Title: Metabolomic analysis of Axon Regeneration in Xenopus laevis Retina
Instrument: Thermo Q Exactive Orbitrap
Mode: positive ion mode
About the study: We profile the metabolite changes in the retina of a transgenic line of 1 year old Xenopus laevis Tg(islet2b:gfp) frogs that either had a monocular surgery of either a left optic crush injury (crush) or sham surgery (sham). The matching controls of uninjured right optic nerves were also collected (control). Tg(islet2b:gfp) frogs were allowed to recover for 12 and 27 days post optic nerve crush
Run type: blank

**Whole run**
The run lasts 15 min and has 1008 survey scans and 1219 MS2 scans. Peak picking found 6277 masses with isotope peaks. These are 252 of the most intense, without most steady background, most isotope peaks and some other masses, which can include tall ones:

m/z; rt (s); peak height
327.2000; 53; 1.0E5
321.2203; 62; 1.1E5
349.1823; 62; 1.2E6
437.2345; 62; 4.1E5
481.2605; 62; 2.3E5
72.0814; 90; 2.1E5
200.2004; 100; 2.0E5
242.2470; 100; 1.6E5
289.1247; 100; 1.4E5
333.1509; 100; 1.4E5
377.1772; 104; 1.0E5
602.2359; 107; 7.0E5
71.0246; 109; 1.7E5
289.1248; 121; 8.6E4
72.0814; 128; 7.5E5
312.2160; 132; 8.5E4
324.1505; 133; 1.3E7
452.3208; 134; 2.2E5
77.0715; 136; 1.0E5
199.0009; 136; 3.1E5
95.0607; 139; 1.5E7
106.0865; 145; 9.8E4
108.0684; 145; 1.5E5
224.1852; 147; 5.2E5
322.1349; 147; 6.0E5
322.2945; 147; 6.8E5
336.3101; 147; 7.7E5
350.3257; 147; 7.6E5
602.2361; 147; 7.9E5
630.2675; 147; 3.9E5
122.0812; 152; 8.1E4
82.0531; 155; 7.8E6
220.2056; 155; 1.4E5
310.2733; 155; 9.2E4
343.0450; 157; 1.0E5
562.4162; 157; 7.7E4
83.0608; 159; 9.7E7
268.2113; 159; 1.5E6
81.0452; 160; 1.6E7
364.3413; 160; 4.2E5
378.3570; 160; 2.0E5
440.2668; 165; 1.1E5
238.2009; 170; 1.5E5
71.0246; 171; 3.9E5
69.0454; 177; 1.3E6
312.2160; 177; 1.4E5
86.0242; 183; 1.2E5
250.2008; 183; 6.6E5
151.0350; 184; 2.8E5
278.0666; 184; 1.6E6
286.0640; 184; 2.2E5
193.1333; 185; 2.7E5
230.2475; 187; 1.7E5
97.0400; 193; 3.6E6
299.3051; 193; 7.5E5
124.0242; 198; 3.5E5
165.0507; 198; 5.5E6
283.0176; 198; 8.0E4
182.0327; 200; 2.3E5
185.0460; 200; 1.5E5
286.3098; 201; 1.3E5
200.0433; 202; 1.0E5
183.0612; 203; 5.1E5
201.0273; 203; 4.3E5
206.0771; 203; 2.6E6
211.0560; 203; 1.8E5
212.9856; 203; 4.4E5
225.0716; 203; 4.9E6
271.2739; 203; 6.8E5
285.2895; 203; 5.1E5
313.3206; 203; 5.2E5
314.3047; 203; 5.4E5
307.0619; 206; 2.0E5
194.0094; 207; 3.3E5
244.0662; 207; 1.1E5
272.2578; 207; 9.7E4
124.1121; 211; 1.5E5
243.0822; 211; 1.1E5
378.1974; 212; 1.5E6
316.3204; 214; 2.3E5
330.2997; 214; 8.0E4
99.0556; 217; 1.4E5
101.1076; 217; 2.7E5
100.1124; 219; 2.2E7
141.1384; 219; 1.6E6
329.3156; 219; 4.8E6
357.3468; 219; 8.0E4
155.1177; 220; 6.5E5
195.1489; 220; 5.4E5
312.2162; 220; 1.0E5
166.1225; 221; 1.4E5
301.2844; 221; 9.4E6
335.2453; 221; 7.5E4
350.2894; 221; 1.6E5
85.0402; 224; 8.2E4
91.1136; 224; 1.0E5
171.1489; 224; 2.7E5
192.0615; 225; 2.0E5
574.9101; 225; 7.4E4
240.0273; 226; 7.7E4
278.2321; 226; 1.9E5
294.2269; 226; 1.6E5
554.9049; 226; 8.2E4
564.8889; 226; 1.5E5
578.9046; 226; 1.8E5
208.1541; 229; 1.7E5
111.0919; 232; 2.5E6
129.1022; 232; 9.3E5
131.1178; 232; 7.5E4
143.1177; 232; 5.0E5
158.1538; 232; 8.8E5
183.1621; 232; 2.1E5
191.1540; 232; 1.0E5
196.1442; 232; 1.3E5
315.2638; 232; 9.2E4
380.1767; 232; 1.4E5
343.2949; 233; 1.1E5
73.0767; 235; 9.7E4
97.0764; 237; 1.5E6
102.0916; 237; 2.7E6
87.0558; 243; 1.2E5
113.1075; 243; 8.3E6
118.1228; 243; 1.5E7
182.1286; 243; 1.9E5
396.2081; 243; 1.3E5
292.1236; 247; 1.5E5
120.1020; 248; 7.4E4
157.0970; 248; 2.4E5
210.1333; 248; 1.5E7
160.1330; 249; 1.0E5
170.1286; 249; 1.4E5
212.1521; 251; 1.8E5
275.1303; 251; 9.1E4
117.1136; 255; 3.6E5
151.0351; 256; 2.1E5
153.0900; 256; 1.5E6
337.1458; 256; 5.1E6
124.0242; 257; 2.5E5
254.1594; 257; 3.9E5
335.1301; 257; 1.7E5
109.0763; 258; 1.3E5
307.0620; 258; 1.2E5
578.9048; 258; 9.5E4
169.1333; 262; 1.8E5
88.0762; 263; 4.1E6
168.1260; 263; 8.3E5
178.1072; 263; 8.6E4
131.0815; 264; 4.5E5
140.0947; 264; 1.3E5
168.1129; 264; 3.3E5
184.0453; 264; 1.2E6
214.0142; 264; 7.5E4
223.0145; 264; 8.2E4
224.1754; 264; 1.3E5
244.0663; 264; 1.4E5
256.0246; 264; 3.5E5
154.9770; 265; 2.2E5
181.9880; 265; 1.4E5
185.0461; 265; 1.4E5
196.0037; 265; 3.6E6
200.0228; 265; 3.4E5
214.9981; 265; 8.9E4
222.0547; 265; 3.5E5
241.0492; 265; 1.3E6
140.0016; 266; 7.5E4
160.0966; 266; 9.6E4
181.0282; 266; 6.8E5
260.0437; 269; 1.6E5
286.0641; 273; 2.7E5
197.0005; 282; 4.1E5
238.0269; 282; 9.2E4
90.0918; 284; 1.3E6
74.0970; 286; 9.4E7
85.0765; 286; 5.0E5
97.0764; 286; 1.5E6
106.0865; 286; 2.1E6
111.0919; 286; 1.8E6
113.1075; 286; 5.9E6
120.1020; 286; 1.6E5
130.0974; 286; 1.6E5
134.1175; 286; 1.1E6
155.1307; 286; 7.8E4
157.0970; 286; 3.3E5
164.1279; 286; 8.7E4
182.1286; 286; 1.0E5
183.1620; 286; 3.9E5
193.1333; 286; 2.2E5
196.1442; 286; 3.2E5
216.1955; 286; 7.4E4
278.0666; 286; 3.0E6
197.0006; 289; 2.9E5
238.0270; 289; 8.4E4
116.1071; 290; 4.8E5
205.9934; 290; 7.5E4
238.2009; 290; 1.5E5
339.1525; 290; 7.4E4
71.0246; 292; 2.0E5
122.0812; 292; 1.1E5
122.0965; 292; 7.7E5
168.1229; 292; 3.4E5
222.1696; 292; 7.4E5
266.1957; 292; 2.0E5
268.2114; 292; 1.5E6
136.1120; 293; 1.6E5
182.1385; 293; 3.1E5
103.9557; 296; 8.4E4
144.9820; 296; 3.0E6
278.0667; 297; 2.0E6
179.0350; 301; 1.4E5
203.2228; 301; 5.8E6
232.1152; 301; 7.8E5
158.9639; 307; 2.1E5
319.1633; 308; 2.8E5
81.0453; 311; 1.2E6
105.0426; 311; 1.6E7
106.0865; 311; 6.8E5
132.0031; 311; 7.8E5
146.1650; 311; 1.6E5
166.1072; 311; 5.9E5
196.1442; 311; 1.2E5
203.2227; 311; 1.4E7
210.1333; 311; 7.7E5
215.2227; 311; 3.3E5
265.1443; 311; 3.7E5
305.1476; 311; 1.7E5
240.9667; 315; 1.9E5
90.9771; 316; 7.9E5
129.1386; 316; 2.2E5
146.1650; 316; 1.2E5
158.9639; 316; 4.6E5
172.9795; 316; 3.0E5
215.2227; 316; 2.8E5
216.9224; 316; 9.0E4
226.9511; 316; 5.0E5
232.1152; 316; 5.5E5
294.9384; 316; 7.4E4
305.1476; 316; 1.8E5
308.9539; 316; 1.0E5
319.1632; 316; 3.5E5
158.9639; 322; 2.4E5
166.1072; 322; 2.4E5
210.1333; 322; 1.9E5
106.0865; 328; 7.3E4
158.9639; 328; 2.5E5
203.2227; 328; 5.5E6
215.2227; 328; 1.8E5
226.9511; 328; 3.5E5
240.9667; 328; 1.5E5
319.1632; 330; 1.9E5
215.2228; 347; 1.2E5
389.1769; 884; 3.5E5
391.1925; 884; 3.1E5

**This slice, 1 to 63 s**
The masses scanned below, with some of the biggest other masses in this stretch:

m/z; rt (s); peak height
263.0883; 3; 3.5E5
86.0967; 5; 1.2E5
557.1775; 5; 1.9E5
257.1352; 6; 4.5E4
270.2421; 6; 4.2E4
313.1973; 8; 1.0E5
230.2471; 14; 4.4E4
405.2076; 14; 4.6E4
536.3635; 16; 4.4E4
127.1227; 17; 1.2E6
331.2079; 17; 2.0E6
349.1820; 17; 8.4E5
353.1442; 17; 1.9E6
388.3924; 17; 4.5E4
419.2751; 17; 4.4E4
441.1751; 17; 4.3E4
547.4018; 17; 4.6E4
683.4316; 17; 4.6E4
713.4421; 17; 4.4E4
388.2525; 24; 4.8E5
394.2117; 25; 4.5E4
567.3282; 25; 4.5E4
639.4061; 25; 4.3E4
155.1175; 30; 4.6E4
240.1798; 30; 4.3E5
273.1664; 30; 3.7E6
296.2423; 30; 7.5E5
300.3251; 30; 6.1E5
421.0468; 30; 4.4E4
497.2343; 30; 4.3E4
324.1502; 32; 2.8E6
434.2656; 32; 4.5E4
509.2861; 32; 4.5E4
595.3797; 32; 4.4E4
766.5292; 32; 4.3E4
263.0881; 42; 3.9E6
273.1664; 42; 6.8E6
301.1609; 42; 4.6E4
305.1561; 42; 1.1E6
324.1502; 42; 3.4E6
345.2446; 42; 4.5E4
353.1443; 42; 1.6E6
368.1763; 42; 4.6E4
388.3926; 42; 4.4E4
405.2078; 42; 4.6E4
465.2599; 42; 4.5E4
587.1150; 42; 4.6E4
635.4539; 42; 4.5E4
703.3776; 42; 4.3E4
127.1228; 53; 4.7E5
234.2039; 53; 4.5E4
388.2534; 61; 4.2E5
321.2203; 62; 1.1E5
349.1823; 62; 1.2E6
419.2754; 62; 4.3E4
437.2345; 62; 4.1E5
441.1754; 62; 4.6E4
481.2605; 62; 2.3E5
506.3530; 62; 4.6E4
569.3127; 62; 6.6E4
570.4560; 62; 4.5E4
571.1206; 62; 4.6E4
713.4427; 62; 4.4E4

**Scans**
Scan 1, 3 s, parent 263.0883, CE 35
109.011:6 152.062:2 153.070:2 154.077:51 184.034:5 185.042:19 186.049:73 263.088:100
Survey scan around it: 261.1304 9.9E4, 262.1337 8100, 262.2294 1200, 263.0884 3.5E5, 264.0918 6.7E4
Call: [M]+ of C18H15S; a weak lead is triphenylsulfonium, c1ccc([S+](c2ccccc2)c2ccccc2)cc1 or something close to it. (p = 0.52).
Candidates for C18H15S [M]+, with the chance of each:
triphenylsulfonium, c1ccc([S+](c2ccccc2)c2ccccc2)cc1, p=50%
other, p=50%
Peaks:
m/z 263.088 precursor
m/z 186.049 C12H10S+•
m/z 185.042 C12H9S+ (C6H6 lost)
m/z 154.077 C12H10+•
m/z 109.011 C6H5S+

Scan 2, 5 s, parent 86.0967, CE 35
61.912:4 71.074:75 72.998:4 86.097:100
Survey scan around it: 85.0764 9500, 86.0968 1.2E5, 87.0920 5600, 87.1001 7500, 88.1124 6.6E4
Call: Best ion formula, uncertain: C5H12N+. A better scan would help confirm this. (p = 0.82).
Candidates, with the chance of each:
n,n,n-trimethylethenaminium, C=C[N+](C)(C)C as [M]+, p=12%
diethyl(methanidylidene)azanium, [CH-]=[N+](CC)CC as [M+H]+, p=5%
other, p=83%

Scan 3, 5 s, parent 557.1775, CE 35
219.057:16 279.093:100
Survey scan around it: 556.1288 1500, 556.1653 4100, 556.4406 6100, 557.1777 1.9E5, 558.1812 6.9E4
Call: Ion formula C36H31O2P2+; adduct and structure open.

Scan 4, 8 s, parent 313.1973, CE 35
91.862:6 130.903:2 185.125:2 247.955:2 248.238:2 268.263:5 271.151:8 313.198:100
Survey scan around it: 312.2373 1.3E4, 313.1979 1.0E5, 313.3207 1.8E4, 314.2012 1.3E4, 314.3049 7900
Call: Ion formula C15H30NaO5+; adduct and structure open. This ion alone may not settle the call.

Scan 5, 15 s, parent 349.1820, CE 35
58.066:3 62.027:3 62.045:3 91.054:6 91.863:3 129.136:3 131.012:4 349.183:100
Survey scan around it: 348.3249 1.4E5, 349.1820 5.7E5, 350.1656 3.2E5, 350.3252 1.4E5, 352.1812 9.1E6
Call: Ion formula C14H30NaO8+; adduct and structure open. This ion alone may not settle the call.

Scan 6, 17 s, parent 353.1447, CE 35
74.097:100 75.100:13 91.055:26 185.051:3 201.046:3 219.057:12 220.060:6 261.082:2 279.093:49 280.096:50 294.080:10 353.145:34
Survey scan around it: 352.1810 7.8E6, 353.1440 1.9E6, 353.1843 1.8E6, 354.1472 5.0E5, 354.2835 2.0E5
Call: Low-mass fragments fit 91.055 C7H7+, 74.097 C4H12N+. Often a marker: 91.055 (benzyl or tropylium); isomers are possible.

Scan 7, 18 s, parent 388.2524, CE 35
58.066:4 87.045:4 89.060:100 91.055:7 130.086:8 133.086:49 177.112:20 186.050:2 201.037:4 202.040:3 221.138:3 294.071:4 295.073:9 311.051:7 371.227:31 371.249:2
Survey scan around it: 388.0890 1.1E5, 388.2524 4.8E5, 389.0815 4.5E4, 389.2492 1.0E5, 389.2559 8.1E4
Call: Likely Octaethylene glycol, OCCOCCOCCOCCOCCOCCOCCOCCO (C16H34O9, [M+NH4]+). (p = 0.89). Class: Organooxygen compounds.
Candidates for C16H34O9 [M+NH4]+, with the chance of each:
Octaethylene glycol, OCCOCCOCCOCCOCCOCCOCCOCCO, p=89%
other, p=11%
Peaks:
m/z 371.227 C16H35O9+ (NH3 lost)
m/z 177.112 C8H17O4+ (*CCOCCOCCOCCO)
m/z 133.086 C6H13O3+ (*CCOCCOCCO)
m/z 91.055 C7H7+
m/z 89.060 C4H9O2+ (*CCOCCO)
m/z 87.045 C4H7O2+

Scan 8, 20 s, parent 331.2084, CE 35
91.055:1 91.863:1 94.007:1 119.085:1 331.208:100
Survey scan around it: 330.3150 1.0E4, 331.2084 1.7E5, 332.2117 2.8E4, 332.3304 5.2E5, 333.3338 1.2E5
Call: Tentatively PPG (5), CC(O)COC(C)COC(C)COC(C)COC(C)CO (C15H32O6, [M+Na]+). This ion alone may not settle the call. (p = 0.54).
Peaks:
m/z 331.208 precursor
m/z 119.085 C9H11+
m/z 91.055 C7H7+

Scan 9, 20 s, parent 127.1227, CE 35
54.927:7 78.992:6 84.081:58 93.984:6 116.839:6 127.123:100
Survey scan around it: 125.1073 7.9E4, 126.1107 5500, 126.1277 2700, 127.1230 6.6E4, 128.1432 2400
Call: C7H15N2+; most likely C7H14N2 as [M+H]+. No structure assigned. (p = 0.77).
Peaks:
m/z 127.123 precursor
m/z 84.081 C5H10N+ (C2H5N lost)

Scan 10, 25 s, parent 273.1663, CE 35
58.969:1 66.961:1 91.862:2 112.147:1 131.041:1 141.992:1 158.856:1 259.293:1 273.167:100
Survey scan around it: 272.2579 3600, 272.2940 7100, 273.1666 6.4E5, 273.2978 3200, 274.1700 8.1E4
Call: Best ion formula, uncertain: C12H26NaO5+. This ion alone may not settle the call.

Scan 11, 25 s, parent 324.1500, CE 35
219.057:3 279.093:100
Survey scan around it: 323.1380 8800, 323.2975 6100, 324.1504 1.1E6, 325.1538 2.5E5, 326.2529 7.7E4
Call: Best ion formula, uncertain: C20H23NOP+. (p = 0.59).
Peaks:
m/z 279.093 C18H16OP+ (C2H7N lost)

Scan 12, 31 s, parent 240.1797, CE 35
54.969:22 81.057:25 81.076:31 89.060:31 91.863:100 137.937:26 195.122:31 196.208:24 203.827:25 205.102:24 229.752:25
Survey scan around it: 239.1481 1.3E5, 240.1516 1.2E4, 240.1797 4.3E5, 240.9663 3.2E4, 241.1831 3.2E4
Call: Ion formula C10H26NO5+; adduct and structure open. A better scan would help confirm this. Some main peaks are unassigned, so the spectrum may be mixed.

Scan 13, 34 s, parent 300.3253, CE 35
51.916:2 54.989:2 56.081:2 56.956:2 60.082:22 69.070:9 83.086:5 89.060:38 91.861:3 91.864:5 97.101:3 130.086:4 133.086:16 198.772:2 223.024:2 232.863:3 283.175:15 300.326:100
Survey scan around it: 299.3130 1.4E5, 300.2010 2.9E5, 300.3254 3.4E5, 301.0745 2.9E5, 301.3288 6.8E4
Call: Best ion formula, uncertain: C19H42NO+. This ion alone may not settle the call. The spectrum may be mixed.

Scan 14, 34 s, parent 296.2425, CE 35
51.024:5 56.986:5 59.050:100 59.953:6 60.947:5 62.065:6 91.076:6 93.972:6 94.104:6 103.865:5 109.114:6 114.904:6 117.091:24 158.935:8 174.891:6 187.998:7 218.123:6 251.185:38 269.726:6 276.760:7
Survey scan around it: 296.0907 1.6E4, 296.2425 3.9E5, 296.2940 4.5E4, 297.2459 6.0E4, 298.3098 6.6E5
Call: Best ion formula, uncertain: C14H34NO5+. The call may need more than this one scan. (p = 0.77).
Candidates for C14H30O5 [M+NH4]+, with the chance of each:
1-[2-[2-[2-(2-ethoxyethoxy)ethoxy]ethoxy]ethoxy]butane, CCCCOCCOCCOCCOCCOCC, p=35%
other, p=65%
Peaks:
m/z 251.185 C12H27O5+ (C2H7N lost)
m/z 117.091 C6H13O2+
m/z 91.076 C4H11O2+
m/z 59.050 C3H7O+
m/z 51.024 C4H3+

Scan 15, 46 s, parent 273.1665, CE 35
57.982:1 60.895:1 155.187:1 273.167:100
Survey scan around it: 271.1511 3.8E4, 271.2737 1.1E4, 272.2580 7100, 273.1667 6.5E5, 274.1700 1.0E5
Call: Best ion formula, uncertain: C12H26NaO5+. This ion alone may not settle the call.

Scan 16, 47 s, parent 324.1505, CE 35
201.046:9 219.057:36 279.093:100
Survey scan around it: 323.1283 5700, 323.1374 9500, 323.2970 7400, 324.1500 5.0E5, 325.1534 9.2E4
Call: Best ion formula, uncertain: C20H23NOP+. (p = 0.59).
Peaks:
m/z 279.093 C18H16OP+ (C2H7N lost)
m/z 201.046 C12H10OP+

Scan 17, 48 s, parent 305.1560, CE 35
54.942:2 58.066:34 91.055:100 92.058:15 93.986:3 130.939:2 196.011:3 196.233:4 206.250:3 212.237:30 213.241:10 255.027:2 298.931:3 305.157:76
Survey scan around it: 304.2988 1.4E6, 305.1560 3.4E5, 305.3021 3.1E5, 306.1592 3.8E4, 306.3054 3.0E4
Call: Likely Hexaethylene glycol, OCCOCCOCCOCCOCCOCCO (C12H26O7, [M+Na]+). (p = 0.87). Class: Organooxygen compounds. This ion alone may not settle the call.
Peaks:
m/z 305.157 precursor
m/z 91.055 C7H7+

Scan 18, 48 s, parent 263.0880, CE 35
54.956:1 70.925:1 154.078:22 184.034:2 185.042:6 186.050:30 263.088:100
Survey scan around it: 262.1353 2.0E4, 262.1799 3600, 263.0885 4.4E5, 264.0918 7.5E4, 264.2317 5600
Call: [M]+ of C18H15S; a weak lead is triphenylsulfonium, c1ccc([S+](c2ccccc2)c2ccccc2)cc1 or something close to it. (p = 0.52).
Candidates for C18H15S [M]+, with the chance of each:
triphenylsulfonium, c1ccc([S+](c2ccccc2)c2ccccc2)cc1, p=50%
other, p=50%
Peaks:
m/z 263.088 precursor
m/z 186.050 C12H10S+•
m/z 185.042 C12H9S+ (C6H6 lost)
m/z 154.078 C12H10+•

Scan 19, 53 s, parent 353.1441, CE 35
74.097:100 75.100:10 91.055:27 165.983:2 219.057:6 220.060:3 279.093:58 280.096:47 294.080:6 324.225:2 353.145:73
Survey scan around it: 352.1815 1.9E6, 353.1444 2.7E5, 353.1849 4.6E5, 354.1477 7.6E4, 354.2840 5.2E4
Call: Low-mass fragments fit 91.055 C7H7+, 74.097 C4H12N+. Often a marker: 91.055 (benzyl or tropylium); isomers are possible. The spectrum may be mixed.

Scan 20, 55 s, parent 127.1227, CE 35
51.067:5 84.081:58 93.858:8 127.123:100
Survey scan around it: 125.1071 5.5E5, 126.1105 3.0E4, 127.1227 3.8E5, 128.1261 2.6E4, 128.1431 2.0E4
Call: C7H15N2+; most likely C7H14N2 as [M+H]+. No structure assigned. (p = 0.74).
Peaks:
m/z 127.123 precursor
m/z 84.081 C5H10N+ (C2H5N lost)

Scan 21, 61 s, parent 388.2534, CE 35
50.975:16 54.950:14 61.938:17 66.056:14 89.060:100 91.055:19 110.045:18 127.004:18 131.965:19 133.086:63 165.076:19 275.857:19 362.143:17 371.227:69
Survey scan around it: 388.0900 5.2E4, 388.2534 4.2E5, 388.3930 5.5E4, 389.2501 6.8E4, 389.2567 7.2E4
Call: Likely Octaethylene glycol, OCCOCCOCCOCCOCCOCCOCCOCCO (C16H34O9, [M+NH4]+). (p = 0.86).
Candidates for C16H34O9 [M+NH4]+, with the chance of each:
Octaethylene glycol, OCCOCCOCCOCCOCCOCCOCCOCCO, p=86%
other, p=14%
Peaks:
m/z 371.227 C16H35O9+ (NH3 lost)
m/z 165.076 C6H13O5+
m/z 133.086 C6H13O3+ (*CCOCCOCCO)
m/z 127.004 C5H3O4+
m/z 91.055 C7H7+
m/z 89.060 C4H9O2+ (*CCOCCO)

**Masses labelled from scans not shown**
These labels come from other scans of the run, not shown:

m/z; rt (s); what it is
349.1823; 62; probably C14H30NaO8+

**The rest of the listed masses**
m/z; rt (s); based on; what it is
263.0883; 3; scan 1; tentatively triphenylsulfonium or an isomer, C18H15S [M]+
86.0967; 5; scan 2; tentatively C5H12N+
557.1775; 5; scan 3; probably C36H31O2P2+
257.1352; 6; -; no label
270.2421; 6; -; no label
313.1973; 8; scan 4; probably C15H30NaO5+
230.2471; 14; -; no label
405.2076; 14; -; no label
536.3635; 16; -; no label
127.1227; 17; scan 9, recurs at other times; probably C7H14N2 [M+H]+ (perhaps background, or a peak's tail)
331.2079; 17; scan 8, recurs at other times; tentatively PPG (5), C15H32O6 [M+Na]+, usually a lab contaminant (perhaps background, or a peak's tail)
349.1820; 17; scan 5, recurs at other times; probably C14H30NaO8+ (perhaps background, or a peak's tail)
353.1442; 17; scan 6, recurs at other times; no label (perhaps background, or a peak's tail)
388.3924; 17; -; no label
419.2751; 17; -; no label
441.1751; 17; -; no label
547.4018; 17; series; likely an ethoxylated polymer, in a series 44.026 Da apart in neutral mass
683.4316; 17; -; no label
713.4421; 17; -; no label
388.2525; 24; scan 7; likely Octaethylene glycol, C16H34O9 [M+NH4]+, usually a lab contaminant
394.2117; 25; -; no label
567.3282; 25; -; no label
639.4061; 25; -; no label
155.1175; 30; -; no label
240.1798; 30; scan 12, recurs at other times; probably C10H26NO5+ (the spectrum may be mixed) (perhaps background, or a peak's tail)
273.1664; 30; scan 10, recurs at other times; tentatively C12H26NaO5+ (perhaps background, or a peak's tail)
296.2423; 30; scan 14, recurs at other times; tentatively C14H34NO5+ (perhaps background, or a peak's tail)
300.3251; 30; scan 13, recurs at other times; tentatively C19H42NO+ (the spectrum may be mixed) (perhaps background, or a peak's tail)
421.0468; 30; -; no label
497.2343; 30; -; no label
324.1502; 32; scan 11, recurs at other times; tentatively C20H23NOP+ (perhaps background, or a peak's tail)
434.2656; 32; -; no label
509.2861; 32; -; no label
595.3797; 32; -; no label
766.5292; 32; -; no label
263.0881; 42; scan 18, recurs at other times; tentatively triphenylsulfonium or an isomer, C18H15S [M]+ (perhaps background, or a peak's tail)
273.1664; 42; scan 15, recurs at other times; tentatively C12H26NaO5+ (perhaps background, or a peak's tail)
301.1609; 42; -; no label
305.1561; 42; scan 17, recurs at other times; likely Hexaethylene glycol, C12H26O7 [M+Na]+, usually a lab contaminant (perhaps background, or a peak's tail)
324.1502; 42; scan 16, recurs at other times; tentatively C20H23NOP+ (perhaps background, or a peak's tail)
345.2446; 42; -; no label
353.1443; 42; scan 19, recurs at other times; no label (perhaps background, or a peak's tail)
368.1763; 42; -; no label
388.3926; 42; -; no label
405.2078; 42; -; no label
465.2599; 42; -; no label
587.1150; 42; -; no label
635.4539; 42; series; likely an ethoxylated polymer, in a series 44.026 Da apart in neutral mass
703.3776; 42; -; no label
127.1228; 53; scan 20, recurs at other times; probably C7H14N2 [M+H]+ (perhaps background, or a peak's tail)
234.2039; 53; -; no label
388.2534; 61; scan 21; likely Octaethylene glycol, C16H34O9 [M+NH4]+, usually a lab contaminant
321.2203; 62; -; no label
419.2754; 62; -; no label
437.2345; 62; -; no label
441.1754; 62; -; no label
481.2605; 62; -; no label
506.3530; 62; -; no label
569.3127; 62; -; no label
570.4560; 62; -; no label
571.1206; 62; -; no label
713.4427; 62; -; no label